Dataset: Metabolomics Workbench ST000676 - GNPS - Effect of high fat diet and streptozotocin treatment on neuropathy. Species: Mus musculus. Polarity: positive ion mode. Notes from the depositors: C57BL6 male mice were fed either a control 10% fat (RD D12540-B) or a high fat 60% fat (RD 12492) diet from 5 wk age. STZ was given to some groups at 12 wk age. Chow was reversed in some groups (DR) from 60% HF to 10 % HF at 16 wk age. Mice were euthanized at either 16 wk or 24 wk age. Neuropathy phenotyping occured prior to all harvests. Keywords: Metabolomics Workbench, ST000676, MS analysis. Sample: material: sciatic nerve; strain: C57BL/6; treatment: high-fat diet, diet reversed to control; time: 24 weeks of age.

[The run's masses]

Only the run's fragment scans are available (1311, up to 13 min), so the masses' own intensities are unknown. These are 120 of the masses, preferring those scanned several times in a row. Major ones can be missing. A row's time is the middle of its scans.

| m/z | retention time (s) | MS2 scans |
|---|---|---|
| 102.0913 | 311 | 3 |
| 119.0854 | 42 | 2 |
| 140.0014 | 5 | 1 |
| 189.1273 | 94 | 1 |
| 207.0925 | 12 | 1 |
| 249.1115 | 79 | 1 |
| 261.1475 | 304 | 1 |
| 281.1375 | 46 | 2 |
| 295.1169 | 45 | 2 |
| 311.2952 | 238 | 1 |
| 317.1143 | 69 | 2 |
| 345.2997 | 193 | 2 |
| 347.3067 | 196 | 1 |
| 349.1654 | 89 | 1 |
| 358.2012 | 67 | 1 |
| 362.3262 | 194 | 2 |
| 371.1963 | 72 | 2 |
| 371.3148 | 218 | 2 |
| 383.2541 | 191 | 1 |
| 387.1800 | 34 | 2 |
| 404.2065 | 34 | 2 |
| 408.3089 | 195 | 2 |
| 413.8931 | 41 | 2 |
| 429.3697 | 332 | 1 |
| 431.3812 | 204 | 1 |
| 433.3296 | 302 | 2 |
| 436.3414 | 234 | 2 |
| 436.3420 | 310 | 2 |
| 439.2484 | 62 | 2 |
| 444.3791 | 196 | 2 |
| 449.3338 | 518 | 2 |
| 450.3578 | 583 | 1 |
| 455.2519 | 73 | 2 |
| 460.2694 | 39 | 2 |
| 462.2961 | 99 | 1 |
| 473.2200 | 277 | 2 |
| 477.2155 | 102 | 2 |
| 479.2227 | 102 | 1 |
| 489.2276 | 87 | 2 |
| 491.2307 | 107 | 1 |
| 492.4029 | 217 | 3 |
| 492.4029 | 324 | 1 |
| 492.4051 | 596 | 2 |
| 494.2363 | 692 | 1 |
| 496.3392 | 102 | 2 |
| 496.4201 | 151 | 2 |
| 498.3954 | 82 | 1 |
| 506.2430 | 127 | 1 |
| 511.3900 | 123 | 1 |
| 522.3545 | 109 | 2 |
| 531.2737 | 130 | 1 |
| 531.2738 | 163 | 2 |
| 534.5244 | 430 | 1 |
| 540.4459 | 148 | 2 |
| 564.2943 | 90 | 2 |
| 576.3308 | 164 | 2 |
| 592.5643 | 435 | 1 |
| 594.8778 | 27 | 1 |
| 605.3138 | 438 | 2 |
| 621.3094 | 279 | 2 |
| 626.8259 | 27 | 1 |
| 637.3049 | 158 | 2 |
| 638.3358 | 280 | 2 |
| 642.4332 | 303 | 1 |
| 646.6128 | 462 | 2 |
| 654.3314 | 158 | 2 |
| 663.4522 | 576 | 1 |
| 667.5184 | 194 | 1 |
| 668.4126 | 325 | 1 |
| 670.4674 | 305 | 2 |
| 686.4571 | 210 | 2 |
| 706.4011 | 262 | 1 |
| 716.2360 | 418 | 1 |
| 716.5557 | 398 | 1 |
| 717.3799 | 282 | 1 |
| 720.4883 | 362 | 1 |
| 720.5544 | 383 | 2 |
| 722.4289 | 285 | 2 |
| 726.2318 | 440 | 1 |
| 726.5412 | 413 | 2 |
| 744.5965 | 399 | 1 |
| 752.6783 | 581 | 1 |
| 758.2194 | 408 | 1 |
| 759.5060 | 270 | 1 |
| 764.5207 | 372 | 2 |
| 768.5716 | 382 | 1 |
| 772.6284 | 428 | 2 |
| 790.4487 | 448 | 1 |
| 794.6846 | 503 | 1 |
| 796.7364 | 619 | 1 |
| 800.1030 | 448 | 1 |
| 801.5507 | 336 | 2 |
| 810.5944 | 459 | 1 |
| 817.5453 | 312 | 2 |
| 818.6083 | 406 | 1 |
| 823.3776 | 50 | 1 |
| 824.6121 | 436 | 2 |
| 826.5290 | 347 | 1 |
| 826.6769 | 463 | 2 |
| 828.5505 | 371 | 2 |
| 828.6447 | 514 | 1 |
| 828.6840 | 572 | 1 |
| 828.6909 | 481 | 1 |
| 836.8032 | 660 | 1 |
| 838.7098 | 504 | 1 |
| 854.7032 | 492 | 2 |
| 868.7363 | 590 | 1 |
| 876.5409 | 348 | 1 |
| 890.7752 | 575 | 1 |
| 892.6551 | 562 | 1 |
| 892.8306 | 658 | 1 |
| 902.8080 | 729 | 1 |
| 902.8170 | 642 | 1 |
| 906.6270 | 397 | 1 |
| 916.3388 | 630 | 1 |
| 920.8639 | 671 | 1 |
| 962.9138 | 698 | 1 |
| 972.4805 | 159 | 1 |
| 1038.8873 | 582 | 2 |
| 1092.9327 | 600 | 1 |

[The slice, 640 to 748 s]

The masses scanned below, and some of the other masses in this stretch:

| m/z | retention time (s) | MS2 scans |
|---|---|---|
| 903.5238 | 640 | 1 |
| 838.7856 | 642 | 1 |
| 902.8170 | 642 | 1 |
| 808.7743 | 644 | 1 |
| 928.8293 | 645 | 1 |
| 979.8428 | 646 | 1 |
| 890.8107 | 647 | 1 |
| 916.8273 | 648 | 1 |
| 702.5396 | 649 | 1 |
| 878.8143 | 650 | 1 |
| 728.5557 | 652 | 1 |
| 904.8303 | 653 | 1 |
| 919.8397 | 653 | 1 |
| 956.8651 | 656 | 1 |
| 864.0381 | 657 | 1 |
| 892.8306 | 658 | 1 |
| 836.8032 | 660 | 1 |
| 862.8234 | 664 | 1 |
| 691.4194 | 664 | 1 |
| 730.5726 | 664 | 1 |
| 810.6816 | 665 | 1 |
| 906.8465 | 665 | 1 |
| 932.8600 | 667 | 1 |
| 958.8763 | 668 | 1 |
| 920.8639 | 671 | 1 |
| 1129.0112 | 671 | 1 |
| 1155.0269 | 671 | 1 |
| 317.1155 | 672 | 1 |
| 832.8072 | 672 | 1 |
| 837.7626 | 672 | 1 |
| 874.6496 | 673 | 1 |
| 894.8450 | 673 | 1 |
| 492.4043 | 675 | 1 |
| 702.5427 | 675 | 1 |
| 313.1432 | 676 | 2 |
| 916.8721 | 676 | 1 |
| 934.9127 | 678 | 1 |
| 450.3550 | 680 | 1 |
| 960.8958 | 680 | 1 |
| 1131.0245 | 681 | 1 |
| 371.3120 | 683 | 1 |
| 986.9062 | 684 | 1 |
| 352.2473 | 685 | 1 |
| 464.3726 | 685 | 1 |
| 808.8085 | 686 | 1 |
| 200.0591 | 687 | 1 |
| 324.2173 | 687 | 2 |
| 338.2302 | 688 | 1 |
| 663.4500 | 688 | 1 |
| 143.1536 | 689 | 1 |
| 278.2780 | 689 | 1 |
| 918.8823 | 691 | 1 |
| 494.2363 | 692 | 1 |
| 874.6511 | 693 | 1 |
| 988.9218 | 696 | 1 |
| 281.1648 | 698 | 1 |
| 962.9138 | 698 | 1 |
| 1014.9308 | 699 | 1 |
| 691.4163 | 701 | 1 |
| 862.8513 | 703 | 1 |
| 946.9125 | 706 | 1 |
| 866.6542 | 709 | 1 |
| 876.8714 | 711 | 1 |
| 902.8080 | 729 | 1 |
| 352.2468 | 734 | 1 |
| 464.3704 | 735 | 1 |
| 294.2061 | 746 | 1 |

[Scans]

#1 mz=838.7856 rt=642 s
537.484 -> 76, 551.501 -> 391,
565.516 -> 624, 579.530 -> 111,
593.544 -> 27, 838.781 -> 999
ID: Lipid: TG 49:0 (C52H100O6, [M+NH4]+).
Peaks:
  m/z 838.781 precursor
  m/z 565.516 C36H69O4+
  m/z 551.501 C35H67O4+

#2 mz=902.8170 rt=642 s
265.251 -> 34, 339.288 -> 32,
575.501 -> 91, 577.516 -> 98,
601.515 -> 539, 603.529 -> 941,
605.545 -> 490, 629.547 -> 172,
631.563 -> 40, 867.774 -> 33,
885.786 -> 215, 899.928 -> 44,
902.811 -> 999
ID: Level 3: TG 54:3 | C57H104O6 | [M+NH4]+.
Peaks:
  m/z 902.811 precursor
  m/z 885.786 C57H105O6+
  m/z 631.563 C41H75O4+
  m/z 629.547 C41H73O4+
  m/z 577.516 C37H69O4+
  m/z 575.501 C37H67O4+

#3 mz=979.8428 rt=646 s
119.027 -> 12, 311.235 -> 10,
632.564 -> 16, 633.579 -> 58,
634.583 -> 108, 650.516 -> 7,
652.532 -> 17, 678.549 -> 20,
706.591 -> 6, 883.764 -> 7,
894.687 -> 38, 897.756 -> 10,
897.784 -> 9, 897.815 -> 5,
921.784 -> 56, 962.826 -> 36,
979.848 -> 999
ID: Tentative composition C63H112NO6+. The selected precursor is its M+1 isotope peak.

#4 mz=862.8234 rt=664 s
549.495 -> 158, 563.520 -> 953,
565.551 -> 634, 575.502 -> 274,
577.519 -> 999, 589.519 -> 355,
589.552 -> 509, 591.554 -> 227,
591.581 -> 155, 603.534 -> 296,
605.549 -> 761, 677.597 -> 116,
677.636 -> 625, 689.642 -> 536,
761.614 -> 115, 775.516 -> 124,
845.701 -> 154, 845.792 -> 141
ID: Tentative composition C55H108NO5+.

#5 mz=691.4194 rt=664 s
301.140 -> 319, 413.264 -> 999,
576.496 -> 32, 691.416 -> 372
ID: Tentative composition C40H60NaO8+. Estimated probability 0.65.
Peaks:
  m/z 691.416 precursor
  m/z 413.264 C24H38NaO4+
  m/z 301.140 C16H22NaO4+

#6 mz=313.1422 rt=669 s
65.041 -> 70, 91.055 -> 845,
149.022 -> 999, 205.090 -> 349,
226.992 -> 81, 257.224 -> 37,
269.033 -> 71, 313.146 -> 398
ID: [M+H]+ of C19H20O4; probably Benzyl butyl phthalate, CCCCOC(=O)c1ccccc1C(=O)OCc1ccccc1 or a near isomer. A better scan would help confirm this. Estimated probability 0.83.
Peaks:
  m/z 313.146 precursor
  m/z 149.022 C8H5O3+
  m/z 91.055 C7H7+

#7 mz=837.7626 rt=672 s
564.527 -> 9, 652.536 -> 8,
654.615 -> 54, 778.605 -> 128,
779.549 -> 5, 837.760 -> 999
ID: Tentative composition C51H101N2O6+. This ion alone may not settle the call.

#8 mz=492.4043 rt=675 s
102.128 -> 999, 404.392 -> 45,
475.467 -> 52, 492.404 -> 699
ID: Tentative composition C30H54NO4+. Estimated probability 0.81.

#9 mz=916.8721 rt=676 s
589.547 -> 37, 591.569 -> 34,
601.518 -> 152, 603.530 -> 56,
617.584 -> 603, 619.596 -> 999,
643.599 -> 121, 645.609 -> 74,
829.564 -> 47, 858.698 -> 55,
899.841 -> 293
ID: Tentative composition C59H114NO5+. A better scan would help confirm this.

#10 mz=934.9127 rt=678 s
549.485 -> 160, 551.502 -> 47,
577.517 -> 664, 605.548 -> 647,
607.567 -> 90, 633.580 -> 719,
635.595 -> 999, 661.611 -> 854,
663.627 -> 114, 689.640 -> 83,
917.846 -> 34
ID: Tentative composition C60H120NO5+.

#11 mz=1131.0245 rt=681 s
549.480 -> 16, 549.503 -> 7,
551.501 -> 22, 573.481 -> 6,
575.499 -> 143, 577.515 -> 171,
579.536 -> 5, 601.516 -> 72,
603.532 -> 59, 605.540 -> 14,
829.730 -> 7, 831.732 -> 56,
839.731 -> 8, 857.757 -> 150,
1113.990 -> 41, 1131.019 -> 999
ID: Composition C71H136NO8+; not identified further.

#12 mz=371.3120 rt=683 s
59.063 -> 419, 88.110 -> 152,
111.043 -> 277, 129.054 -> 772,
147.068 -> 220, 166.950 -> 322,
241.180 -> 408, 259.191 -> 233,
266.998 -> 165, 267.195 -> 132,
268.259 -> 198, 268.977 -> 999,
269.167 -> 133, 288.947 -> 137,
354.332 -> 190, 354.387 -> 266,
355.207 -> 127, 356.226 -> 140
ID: Tentative composition C22H43O4+. A better scan would help confirm this.

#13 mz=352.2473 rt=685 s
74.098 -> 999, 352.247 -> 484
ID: Composition C20H34NO4+; not identified further. A better scan would help confirm this.

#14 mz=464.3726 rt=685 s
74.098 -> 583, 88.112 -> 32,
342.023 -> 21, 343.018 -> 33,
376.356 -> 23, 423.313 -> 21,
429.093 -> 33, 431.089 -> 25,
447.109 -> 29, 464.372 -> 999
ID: Tentative composition C28H50NO4+. A better scan would help confirm this.

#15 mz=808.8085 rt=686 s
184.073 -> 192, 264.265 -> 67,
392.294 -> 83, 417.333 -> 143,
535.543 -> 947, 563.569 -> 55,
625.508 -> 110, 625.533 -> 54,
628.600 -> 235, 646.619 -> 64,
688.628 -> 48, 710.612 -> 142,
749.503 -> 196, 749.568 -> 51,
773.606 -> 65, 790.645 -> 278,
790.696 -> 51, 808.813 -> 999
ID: Tentative composition C52H106NO4+. A better scan would help confirm this.

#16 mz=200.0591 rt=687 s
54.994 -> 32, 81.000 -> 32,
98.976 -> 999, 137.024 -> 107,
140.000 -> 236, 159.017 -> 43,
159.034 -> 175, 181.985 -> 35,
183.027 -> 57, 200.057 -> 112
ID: Probably not a sample metabolite as such: calcium adduct ion, CaC7H14NO3+. Estimated probability 0.58.

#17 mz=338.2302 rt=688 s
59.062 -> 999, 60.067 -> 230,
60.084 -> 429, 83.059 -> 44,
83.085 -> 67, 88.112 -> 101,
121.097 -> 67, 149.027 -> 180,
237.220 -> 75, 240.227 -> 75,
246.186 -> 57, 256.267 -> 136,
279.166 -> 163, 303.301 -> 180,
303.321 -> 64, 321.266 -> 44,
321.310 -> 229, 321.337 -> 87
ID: Fragments with one fitting formula: 88.112 C5H14N+, 83.085 C6H11+. No formula scored well. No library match.

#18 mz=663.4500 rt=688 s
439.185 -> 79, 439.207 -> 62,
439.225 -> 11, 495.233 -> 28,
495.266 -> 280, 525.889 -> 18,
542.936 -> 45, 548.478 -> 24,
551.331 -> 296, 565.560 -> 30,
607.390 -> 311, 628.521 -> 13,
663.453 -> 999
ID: Likely Tris(2,4-di-tert-butylphenyl)phosphate, CC(C)(C)c1ccc(OP(=O)(Oc2ccc(C(C)(C)C)cc2C(C)(C)C)Oc2ccc(C(C)(C)C)cc2C(C)(C)C)c(C(C)(C)C)c1 (C42H63O4P, [M+H]+). A better scan would help confirm this. Estimated probability 0.74.
Structure candidates for C42H63O4P [M+H]+, most likely first:
  74% Tris(2,4-di-tert-butylphenyl)phosphate, CC(C)(C)c1ccc(OP(=O)(Oc2ccc(C(C)(C)C)cc2C(C)(C)C)Oc2ccc(C(C)(C)C)cc2C(C)(C)C)c(C(C)(C)C)c1
  26% not listed
Peaks:
  m/z 663.453 precursor
  m/z 607.390 C38H56O4P+
  m/z 551.331 C34H48O4P+
  m/z 495.266 C30H40O4P+

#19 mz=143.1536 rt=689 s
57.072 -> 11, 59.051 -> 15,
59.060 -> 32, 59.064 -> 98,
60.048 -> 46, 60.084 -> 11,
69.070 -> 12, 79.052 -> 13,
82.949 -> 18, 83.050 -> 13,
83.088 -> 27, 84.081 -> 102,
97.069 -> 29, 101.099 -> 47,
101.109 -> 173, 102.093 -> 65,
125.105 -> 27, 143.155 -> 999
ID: Composition C8H19N2+; not identified further.

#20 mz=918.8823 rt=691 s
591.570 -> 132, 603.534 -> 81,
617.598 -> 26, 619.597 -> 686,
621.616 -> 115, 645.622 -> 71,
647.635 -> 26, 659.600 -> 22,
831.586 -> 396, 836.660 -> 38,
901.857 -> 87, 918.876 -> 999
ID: Neutral losses: NH3 to 901.857. No formula scored well. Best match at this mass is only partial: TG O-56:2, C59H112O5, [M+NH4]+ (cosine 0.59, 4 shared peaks).

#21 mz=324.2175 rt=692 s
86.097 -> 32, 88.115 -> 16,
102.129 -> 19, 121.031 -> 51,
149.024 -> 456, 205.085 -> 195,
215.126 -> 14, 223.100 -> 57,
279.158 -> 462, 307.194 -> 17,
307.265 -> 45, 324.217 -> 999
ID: Composition C18H30NO4+; not identified further. A better scan would help confirm this.

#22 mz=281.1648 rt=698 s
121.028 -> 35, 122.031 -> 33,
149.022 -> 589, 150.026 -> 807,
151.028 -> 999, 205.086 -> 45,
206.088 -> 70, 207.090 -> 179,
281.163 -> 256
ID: Tentative composition C16H23O4+. The selected precursor is its M+2 isotope peak.

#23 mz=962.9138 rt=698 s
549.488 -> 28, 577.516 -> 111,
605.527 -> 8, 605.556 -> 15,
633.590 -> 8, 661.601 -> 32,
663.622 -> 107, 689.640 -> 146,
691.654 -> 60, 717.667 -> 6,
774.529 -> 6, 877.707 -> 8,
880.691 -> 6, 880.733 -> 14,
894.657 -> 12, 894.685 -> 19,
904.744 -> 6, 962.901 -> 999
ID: Composition C61H120NO6+; not identified further. Estimated probability 0.93. Class: Glycerolipids. A better scan would help confirm this.
Peaks:
  m/z 962.901 precursor
  m/z 689.640 C45H85O4+
  m/z 661.601 C42H79NO4+•
  m/z 577.516 C37H69O4+
  m/z 549.488 C35H65O4+

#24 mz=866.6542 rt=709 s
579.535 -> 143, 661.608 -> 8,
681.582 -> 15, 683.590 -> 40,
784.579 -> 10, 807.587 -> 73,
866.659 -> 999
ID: Likely the lipid PC 40:1 (C48H94NO8P, [M+Na]+). Estimated probability 0.79.
Peaks:
  m/z 866.659 precursor
  m/z 807.587 C45H85NaO8P+
  m/z 784.579 C42H84NNaO8P+

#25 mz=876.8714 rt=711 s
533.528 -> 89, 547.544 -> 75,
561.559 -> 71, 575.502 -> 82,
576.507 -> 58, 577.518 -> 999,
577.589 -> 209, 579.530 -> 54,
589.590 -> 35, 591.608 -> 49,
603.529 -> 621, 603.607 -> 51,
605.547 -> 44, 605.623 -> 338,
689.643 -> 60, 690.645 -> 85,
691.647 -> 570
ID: Tentative composition C57H114NO4+. This ion alone may not settle the call.

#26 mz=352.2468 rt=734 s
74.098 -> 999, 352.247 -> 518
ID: Composition C20H34NO4+; not identified further. A better scan would help confirm this.

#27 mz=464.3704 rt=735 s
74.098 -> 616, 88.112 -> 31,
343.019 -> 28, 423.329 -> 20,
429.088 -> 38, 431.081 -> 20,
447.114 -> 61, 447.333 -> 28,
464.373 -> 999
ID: Tentative composition C28H50NO4+. A better scan would help confirm this.

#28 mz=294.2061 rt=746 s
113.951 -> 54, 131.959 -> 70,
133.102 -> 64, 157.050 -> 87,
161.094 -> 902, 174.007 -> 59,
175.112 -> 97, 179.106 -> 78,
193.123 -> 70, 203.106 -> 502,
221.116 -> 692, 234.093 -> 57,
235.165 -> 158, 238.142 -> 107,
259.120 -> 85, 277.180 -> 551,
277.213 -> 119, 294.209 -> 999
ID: Neutral losses: NH3 to 277.180. Fragments with one fitting formula: 133.102 C10H13+. No formula scored well. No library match.

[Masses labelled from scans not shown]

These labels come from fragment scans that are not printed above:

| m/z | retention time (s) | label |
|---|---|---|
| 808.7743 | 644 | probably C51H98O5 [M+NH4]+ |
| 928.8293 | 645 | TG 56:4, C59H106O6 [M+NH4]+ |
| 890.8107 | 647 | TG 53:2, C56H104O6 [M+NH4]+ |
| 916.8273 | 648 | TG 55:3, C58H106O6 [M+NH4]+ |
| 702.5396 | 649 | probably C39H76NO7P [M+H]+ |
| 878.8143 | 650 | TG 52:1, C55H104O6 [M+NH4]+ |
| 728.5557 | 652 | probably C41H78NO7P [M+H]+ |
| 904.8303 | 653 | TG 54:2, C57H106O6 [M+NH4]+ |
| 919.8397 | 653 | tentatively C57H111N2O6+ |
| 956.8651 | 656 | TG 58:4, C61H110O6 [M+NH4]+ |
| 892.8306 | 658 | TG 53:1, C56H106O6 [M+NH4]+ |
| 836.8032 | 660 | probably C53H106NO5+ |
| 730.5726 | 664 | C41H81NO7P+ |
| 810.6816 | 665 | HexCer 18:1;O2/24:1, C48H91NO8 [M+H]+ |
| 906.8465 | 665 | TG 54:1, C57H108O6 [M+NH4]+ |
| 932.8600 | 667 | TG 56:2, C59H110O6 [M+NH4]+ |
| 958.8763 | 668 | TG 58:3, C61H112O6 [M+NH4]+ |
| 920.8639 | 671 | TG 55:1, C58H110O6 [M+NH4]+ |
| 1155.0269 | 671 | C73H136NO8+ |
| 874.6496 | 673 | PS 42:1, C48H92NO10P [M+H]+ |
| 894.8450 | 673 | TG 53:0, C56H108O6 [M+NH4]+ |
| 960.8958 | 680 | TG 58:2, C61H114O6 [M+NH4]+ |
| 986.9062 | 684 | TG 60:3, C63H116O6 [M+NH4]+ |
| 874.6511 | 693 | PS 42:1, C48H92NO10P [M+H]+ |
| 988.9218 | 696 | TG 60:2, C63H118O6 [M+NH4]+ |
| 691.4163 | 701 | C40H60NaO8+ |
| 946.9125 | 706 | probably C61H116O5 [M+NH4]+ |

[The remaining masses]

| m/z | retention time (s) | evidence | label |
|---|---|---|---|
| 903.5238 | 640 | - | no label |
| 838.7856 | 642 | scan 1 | TG 49:0, C52H100O6 [M+NH4]+ |
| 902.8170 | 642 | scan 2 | TG 54:3, C57H104O6 [M+NH4]+ |
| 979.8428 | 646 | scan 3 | perhaps an isotope peak of C63H112NO6+ |
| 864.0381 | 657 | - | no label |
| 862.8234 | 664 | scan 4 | tentatively C55H108NO5+ |
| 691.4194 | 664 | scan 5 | tentatively C40H60NaO8+ |
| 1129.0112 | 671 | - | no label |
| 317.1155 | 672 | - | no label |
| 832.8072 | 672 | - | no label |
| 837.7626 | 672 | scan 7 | tentatively C51H101N2O6+ |
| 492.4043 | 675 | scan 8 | tentatively C30H54NO4+ |
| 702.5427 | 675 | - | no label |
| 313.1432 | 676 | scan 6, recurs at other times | likely Benzyl butyl phthalate or an isomer, C19H20O4 [M+H]+, usually a lab contaminant (perhaps background, or a peak's tail) |
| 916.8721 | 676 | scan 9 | tentatively C59H114NO5+ |
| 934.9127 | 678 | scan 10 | tentatively C60H120NO5+ |
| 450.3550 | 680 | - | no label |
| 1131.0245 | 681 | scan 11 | probably C71H136NO8+ |
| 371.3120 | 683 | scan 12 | tentatively C22H43O4+ |
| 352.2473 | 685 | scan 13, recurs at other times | probably C20H34NO4+ (perhaps background, or a peak's tail) |
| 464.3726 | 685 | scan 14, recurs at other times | tentatively C28H50NO4+ (perhaps background, or a peak's tail) |
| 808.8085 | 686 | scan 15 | tentatively C52H106NO4+ |
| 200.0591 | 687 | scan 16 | probably a calcium adduct ion |
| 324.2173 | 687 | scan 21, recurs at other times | probably C18H30NO4+ (perhaps background, or a peak's tail) |
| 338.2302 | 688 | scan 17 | no label |
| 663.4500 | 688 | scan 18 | likely Tris(2,4-di-tert-butylphenyl)phosphate, C42H63O4P [M+H]+, usually a lab contaminant |
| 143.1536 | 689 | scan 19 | probably C8H19N2+ |
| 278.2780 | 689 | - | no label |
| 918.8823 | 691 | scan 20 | no label |
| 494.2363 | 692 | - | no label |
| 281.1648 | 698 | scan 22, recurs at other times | perhaps an isotope peak of C16H23O4+ (perhaps background, or a peak's tail) |
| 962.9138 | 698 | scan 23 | probably C61H120NO6+ |
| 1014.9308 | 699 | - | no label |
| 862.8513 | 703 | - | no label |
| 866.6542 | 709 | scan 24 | likely PC 40:1, C48H94NO8P [M+Na]+ |
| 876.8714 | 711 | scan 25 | tentatively C57H114NO4+ |
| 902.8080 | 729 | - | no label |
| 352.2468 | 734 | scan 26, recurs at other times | probably C20H34NO4+ (perhaps background, or a peak's tail) |
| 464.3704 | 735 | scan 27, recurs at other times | tentatively C28H50NO4+ (perhaps background, or a peak's tail) |
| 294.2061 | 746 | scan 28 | no label |